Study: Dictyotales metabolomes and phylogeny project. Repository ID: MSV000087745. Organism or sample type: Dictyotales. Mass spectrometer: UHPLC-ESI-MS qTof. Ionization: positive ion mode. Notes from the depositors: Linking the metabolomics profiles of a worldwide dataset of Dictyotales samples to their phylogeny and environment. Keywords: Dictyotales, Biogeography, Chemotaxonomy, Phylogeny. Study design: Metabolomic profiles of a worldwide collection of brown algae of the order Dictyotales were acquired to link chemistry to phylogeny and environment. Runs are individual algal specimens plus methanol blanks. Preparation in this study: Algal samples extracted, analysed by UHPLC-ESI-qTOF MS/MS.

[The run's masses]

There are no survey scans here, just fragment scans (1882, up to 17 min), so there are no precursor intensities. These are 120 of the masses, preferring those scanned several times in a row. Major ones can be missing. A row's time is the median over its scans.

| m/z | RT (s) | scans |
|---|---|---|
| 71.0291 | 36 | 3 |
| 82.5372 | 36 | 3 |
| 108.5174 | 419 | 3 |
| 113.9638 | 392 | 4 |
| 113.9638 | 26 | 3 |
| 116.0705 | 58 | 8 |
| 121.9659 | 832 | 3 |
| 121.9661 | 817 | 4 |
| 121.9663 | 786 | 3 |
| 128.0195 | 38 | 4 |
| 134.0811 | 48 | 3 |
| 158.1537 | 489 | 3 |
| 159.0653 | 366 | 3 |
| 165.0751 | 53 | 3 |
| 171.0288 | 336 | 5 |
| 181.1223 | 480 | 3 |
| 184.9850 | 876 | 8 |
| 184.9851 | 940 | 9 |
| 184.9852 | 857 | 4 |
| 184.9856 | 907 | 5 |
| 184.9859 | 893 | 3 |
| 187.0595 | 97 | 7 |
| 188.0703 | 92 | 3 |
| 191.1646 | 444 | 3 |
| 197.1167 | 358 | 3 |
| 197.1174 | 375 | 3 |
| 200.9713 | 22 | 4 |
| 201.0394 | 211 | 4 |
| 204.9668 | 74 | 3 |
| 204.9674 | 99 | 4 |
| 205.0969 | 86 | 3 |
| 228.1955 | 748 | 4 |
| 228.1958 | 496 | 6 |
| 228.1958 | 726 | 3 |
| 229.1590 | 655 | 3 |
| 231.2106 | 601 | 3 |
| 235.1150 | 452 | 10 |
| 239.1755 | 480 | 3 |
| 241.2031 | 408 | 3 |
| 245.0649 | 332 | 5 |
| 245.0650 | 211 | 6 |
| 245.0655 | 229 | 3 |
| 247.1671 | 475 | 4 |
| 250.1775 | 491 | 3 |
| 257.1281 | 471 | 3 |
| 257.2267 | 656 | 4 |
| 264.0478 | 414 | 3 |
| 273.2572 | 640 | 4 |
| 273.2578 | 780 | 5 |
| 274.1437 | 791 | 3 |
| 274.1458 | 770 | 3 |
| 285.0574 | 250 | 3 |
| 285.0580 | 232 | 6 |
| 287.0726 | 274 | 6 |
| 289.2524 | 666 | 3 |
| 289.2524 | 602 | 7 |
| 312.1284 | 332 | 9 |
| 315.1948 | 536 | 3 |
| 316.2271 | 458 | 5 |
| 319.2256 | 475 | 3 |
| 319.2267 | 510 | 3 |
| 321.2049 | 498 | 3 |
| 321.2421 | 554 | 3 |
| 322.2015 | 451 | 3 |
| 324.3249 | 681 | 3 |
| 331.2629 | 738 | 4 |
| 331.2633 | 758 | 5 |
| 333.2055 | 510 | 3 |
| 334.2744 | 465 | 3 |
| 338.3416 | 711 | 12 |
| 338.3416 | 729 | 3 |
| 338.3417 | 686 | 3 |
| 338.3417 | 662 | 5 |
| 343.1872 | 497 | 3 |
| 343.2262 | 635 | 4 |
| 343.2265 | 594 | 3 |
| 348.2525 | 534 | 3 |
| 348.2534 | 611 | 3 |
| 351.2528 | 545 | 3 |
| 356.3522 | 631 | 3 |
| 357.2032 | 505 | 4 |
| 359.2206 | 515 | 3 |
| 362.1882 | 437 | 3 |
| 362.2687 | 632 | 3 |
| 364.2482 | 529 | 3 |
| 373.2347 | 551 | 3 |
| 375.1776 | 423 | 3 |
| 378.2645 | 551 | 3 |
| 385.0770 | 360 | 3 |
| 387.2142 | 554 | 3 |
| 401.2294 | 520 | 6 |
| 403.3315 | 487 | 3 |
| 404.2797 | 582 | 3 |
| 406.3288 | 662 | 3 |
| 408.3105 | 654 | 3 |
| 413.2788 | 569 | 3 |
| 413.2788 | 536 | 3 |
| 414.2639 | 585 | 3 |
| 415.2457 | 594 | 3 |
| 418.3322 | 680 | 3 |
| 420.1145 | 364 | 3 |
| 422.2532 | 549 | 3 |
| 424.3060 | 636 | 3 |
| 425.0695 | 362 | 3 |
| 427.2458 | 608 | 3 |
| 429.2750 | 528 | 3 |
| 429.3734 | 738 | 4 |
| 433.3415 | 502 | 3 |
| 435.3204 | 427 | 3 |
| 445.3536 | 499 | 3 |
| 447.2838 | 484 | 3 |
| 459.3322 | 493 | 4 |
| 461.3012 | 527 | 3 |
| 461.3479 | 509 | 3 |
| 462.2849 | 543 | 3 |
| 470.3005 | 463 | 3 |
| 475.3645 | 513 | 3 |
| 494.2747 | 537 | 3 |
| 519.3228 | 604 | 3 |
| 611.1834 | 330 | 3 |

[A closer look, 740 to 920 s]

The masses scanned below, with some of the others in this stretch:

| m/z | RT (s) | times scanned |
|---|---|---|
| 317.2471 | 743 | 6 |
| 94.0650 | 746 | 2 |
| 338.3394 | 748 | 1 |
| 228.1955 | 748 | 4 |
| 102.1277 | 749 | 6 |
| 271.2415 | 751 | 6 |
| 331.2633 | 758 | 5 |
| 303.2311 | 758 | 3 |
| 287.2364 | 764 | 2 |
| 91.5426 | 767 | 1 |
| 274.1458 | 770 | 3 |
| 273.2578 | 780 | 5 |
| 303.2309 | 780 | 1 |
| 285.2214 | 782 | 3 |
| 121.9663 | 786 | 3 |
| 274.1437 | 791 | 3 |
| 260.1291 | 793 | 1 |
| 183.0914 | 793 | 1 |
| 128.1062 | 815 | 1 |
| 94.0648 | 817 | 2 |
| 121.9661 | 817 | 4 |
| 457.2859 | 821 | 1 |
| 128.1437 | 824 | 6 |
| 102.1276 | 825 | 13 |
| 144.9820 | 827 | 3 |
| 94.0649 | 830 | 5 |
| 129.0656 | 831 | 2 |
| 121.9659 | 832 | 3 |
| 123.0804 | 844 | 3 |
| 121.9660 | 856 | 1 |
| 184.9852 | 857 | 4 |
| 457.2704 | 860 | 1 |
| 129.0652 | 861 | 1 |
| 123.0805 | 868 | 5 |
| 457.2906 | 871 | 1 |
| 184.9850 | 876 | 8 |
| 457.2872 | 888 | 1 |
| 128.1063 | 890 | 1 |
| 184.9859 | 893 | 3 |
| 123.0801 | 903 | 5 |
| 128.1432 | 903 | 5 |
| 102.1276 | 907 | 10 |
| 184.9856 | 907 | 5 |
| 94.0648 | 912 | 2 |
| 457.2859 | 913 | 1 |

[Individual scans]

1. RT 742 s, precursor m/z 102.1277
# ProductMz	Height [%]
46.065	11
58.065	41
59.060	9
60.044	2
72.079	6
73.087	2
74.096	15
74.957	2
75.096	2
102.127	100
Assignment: Tentatively Triethylamine, CCN(CC)CC (C6H15N, [M+H]+). The call may need more than this one scan. (p = 0.56).
Chance of each structure for C6H15N [M+H]+:
- Triethylamine, CCN(CC)CC, p=0.56
- something else, p=0.44

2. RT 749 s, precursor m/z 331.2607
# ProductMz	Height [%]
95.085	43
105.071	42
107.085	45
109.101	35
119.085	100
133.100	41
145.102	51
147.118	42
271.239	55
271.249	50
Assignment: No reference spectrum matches. No formula scored well. Neutral losses: C2H4O2 to 271.239. Fragments with one fitting formula: 119.085 C9H11+, 109.101 C8H13+, 107.085 C8H11+, 95.085 C7H11+.

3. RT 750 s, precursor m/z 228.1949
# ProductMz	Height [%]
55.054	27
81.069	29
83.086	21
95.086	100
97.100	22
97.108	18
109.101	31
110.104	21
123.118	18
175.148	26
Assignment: The ion is C13H26NO2+. (p = 0.99)

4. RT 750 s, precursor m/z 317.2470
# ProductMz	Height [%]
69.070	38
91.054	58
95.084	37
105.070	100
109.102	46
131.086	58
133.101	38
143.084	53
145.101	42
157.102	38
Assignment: The ion is C21H33O2+. (p = 1.00)

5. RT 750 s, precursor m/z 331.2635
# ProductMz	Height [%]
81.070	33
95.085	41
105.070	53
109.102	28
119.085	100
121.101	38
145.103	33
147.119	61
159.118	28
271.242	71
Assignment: The ion is C22H35O2+. (p = 1.00)

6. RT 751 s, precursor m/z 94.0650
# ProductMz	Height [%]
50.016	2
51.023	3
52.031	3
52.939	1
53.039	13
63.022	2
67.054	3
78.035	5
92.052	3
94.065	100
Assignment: The ion is C6H8N+. (p = 1.00)

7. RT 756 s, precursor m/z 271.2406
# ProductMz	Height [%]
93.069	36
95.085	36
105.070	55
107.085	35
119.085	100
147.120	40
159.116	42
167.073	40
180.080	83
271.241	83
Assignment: The ion is C20H31+. (p = 1.00)

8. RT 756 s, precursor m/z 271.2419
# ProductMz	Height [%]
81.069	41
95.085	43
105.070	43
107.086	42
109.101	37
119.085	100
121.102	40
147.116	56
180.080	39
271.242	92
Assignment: The ion is C20H31+. (p = 1.00)

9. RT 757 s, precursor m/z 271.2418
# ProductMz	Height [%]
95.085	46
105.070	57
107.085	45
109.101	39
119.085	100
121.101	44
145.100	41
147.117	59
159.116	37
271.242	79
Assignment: The ion is C20H31+. (p = 1.00)

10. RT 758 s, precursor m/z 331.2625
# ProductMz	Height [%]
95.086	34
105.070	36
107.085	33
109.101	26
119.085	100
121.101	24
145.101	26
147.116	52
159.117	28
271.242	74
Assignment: The ion is C22H35O2+. (p = 1.00)

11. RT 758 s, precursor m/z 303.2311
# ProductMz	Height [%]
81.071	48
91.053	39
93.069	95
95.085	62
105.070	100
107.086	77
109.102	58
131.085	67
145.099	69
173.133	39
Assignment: The ion is C20H31O2+. (p = 1.00)

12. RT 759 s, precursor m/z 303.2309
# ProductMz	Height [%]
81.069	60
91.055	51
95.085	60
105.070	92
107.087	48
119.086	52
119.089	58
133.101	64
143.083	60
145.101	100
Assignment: The ion is C20H31O2+.

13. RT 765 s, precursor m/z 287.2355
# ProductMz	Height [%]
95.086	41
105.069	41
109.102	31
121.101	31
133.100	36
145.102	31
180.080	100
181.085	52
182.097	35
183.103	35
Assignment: The ion is C20H31O+. Much of the strong signal is not assigned to this ion.

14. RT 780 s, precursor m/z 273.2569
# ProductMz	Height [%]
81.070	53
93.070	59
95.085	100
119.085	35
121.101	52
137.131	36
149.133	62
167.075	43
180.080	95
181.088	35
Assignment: Ion formula probably C20H33+. This scan alone may not settle the call. (p = 0.87)

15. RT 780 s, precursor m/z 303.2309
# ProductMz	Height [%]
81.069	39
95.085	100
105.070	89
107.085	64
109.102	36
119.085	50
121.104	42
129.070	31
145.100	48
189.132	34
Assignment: The ion is C20H31O2+. (p = 1.00).
Chance of each structure for C20H30O2 [M+H]+:
- Methyl-1-testosterone, CC12C=CC(=O)CC1CCC1C2CCC2(C)C1CCC2(C)O, p=0.07
- Norethandrolone, CCC1(O)CCC2C3CCC4=CC(=O)CCC4C3CCC21C, p=0.06
- Stenbolone, CC1=CC2(C)C(CCC3C2CCC2(C)C(O)CCC32)CC1=O, p=0.03
- something else, p=0.84

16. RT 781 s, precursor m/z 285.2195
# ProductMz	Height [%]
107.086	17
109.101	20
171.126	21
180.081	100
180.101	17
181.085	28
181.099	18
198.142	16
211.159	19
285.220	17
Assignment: Ion formula probably C20H29O+. Another ion of the same compound would help confirm this. Much of the strong signal is not assigned to this ion.

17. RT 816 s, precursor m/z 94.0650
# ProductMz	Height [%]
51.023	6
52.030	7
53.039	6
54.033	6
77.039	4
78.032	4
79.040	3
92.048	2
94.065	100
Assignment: The ion is C6H8N+. (p = 0.96)

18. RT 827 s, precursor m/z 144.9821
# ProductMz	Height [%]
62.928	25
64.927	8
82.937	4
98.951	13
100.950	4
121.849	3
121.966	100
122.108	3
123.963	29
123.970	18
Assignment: Reads as inorganic or metal-containing ion. (p = 0.80)

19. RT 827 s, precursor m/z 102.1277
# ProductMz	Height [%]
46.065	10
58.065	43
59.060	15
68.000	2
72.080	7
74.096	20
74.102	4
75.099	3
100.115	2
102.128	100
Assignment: [M+H]+ of C6H15N, probably Triethylamine, CCN(CC)CC. (p = 0.82). Likely class: Organonitrogen compounds.
Chance of each structure for C6H15N [M+H]+:
- Triethylamine, CCN(CC)CC, p=0.82
- something else, p=0.18

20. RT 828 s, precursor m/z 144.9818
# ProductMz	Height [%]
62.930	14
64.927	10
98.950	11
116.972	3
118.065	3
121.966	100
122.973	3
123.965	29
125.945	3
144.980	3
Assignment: Reads as inorganic or metal-containing ion. (p = 0.80)

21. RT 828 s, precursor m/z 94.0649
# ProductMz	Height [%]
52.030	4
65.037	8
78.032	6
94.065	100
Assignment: The ion is C6H8N+.

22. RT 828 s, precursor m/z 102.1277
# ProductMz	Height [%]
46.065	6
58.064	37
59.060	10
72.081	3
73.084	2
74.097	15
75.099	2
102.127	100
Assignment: [M+H]+ of C6H15N, probably Triethylamine, CCN(CC)CC. (p = 0.82). Likely class: Organonitrogen compounds.
Chance of each structure for C6H15N [M+H]+:
- Triethylamine, CCN(CC)CC, p=0.82
- something else, p=0.18

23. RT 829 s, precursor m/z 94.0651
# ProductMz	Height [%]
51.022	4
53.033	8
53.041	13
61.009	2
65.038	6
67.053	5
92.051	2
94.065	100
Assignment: The ion is C6H8N+.

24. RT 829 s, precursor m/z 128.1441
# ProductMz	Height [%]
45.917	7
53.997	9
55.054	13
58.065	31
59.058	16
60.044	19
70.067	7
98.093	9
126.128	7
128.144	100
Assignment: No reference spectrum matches. No formula scored well. Fragments with one fitting formula: 126.128 C8H16N+, 58.065 C3H8N+, 55.054 C4H7+.

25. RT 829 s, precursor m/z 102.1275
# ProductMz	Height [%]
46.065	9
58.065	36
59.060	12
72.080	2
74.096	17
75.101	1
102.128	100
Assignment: [M+H]+ of C6H15N, probably Triethylamine, CCN(CC)CC. (p = 0.82).
Chance of each structure for C6H15N [M+H]+:
- Triethylamine, CCN(CC)CC, p=0.82
- something else, p=0.18

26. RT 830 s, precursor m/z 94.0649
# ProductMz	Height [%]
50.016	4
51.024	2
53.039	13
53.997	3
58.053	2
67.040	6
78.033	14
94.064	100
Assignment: The ion is C6H8N+. (p = 1.00)

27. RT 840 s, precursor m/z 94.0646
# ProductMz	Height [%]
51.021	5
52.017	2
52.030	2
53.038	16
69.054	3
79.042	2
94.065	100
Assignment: The ion is C6H8N+. (p = 0.98)

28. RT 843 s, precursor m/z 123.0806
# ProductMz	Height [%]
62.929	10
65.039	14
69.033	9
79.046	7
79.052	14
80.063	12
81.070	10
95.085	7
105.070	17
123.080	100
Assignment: The ion is C8H11O+. (p = 0.95).
Chance of each structure for C8H10O [M+H]+:
- 5-methylcyclohexa-1,3-diene-1-carbaldehyde, CC1C=CC=C(C=O)C1, p=0.10
- something else, p=0.90

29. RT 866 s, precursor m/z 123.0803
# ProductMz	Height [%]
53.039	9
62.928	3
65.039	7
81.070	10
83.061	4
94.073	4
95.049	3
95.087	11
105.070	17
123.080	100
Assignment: The ion is C8H11O+. (p = 0.99).
Chance of each structure for C8H10O [M+H]+:
- 5-Hepten-3-yn-2-one, 6-methyl- (9CI), CC(=O)C#CC=C(C)C, p=0.06
- 5-methylcyclohexa-1,4-diene-1-carbaldehyde, CC1=CCC=C(C=O)C1, p=0.04
- something else, p=0.90

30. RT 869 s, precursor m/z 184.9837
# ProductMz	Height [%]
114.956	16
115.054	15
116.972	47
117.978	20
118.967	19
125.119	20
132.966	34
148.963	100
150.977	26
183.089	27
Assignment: Reads as inorganic or metal-containing ion. (p = 0.65)

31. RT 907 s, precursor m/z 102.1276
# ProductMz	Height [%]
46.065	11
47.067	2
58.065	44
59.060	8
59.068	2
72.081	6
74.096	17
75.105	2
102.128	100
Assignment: [M+H]+ of C6H15N, probably Triethylamine, CCN(CC)CC. (p = 0.82).
Chance of each structure for C6H15N [M+H]+:
- Triethylamine, CCN(CC)CC, p=0.82
- something else, p=0.18

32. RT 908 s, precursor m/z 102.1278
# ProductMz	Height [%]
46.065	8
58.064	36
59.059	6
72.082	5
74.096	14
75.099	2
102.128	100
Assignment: [M+H]+ of C6H15N, probably Triethylamine, CCN(CC)CC. (p = 0.82).
Chance of each structure for C6H15N [M+H]+:
- Triethylamine, CCN(CC)CC, p=0.82
- something else, p=0.18

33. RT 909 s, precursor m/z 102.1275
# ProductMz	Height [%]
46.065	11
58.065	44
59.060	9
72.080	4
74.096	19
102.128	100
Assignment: [M+H]+ of C6H15N, probably Triethylamine, CCN(CC)CC. (p = 0.82). Likely class: Organonitrogen compounds.
Chance of each structure for C6H15N [M+H]+:
- Triethylamine, CCN(CC)CC, p=0.82
- something else, p=0.18

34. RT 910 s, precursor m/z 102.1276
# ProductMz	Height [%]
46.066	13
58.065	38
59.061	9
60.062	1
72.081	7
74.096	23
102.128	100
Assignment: [M+H]+ of C6H15N, probably Triethylamine, CCN(CC)CC. (p = 0.82).
Chance of each structure for C6H15N [M+H]+:
- Triethylamine, CCN(CC)CC, p=0.82
- something else, p=0.18

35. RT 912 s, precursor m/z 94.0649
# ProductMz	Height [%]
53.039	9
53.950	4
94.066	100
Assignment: The ion is C6H8N+. This scan alone may not settle the call. (p = 0.98)

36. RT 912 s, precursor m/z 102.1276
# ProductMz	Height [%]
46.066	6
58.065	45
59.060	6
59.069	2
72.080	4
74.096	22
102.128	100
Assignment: [M+H]+ of C6H15N, probably Triethylamine, CCN(CC)CC. (p = 0.82).
Chance of each structure for C6H15N [M+H]+:
- Triethylamine, CCN(CC)CC, p=0.82
- something else, p=0.18

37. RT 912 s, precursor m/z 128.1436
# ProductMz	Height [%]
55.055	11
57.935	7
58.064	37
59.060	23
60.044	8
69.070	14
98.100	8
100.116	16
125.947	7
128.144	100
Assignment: The ion is C8H18N+. This scan alone may not settle the call.

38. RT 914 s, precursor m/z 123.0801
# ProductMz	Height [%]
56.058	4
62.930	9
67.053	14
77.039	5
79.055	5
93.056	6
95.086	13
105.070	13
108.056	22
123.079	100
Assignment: Ion C8H11O+, likely [M+H]+ of C8H10O; structure open.

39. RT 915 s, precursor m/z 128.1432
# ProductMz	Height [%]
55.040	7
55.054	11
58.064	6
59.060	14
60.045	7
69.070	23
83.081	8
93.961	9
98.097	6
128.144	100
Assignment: Ion C8H18N+, likely [M+H]+ of C8H17N; structure open.

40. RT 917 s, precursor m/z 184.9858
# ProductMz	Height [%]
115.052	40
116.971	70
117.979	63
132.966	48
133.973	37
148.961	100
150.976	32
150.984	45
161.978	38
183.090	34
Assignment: Reads as inorganic or metal-containing ion. (p = 0.65)

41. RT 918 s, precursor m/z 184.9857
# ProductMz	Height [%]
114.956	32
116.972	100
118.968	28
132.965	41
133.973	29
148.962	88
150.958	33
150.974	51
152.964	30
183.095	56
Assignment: Reads as inorganic or metal-containing ion. (p = 0.80)

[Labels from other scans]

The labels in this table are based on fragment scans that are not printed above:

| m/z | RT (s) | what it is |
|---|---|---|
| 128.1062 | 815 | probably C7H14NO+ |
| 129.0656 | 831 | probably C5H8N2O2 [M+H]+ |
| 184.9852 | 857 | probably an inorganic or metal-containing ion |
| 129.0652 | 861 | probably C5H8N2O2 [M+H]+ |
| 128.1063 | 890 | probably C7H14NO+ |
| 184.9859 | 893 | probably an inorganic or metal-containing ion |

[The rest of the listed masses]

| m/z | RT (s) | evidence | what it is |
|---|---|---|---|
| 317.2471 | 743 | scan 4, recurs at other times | C21H33O2+ (perhaps background, or a peak's tail) |
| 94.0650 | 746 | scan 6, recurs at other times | C6H8N+ (perhaps background, or a peak's tail) |
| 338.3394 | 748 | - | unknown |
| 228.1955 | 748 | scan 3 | C13H26NO2+ |
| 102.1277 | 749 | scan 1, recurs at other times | tentatively Triethylamine, C6H15N [M+H]+, usually a lab contaminant (perhaps background, or a peak's tail) |
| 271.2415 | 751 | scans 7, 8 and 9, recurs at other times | C20H31+ (perhaps background, or a peak's tail) |
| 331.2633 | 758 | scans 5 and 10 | C22H35O2+ |
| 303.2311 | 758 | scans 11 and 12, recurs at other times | C20H31O2+ (perhaps background, or a peak's tail) |
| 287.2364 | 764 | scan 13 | probably C20H31O+ (the spectrum may be mixed) |
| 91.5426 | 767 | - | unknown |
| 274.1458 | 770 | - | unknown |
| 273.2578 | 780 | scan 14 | tentatively C20H33+ |
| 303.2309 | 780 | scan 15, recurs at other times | C20H31O2+ (perhaps background, or a peak's tail) |
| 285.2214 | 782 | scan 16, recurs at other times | tentatively C20H29O+ (the spectrum may be mixed) (perhaps background, or a peak's tail) |
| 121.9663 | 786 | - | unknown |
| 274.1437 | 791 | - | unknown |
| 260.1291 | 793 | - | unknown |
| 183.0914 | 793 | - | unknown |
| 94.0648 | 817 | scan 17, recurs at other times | C6H8N+ (perhaps background, or a peak's tail) |
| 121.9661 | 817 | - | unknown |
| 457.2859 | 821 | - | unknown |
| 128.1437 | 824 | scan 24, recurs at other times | unknown (perhaps background, or a peak's tail) |
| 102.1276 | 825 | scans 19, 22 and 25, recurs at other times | likely Triethylamine, C6H15N [M+H]+, usually a lab contaminant (perhaps background, or a peak's tail) |
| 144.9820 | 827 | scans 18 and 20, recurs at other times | probably an inorganic or metal-containing ion (perhaps background, or a peak's tail) |
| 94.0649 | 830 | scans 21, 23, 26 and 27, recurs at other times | probably C6H8N+ (perhaps background, or a peak's tail) |
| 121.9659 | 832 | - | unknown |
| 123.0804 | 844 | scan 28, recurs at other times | C8H11O+ (perhaps background, or a peak's tail) |
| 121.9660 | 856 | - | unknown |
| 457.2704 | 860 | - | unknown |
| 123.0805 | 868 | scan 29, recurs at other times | C8H11O+ (perhaps background, or a peak's tail) |
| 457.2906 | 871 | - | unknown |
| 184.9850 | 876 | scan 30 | probably an inorganic or metal-containing ion |
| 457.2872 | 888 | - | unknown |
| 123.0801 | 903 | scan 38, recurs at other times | probably C8H10O [M+H]+ (perhaps background, or a peak's tail) |
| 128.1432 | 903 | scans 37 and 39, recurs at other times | probably C8H17N [M+H]+ (perhaps background, or a peak's tail) |
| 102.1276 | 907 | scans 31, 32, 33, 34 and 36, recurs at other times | likely Triethylamine, C6H15N [M+H]+, usually a lab contaminant (perhaps background, or a peak's tail) |
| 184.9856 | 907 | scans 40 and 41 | probably an inorganic or metal-containing ion |
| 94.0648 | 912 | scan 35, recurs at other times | probably C6H8N+ (perhaps background, or a peak's tail) |
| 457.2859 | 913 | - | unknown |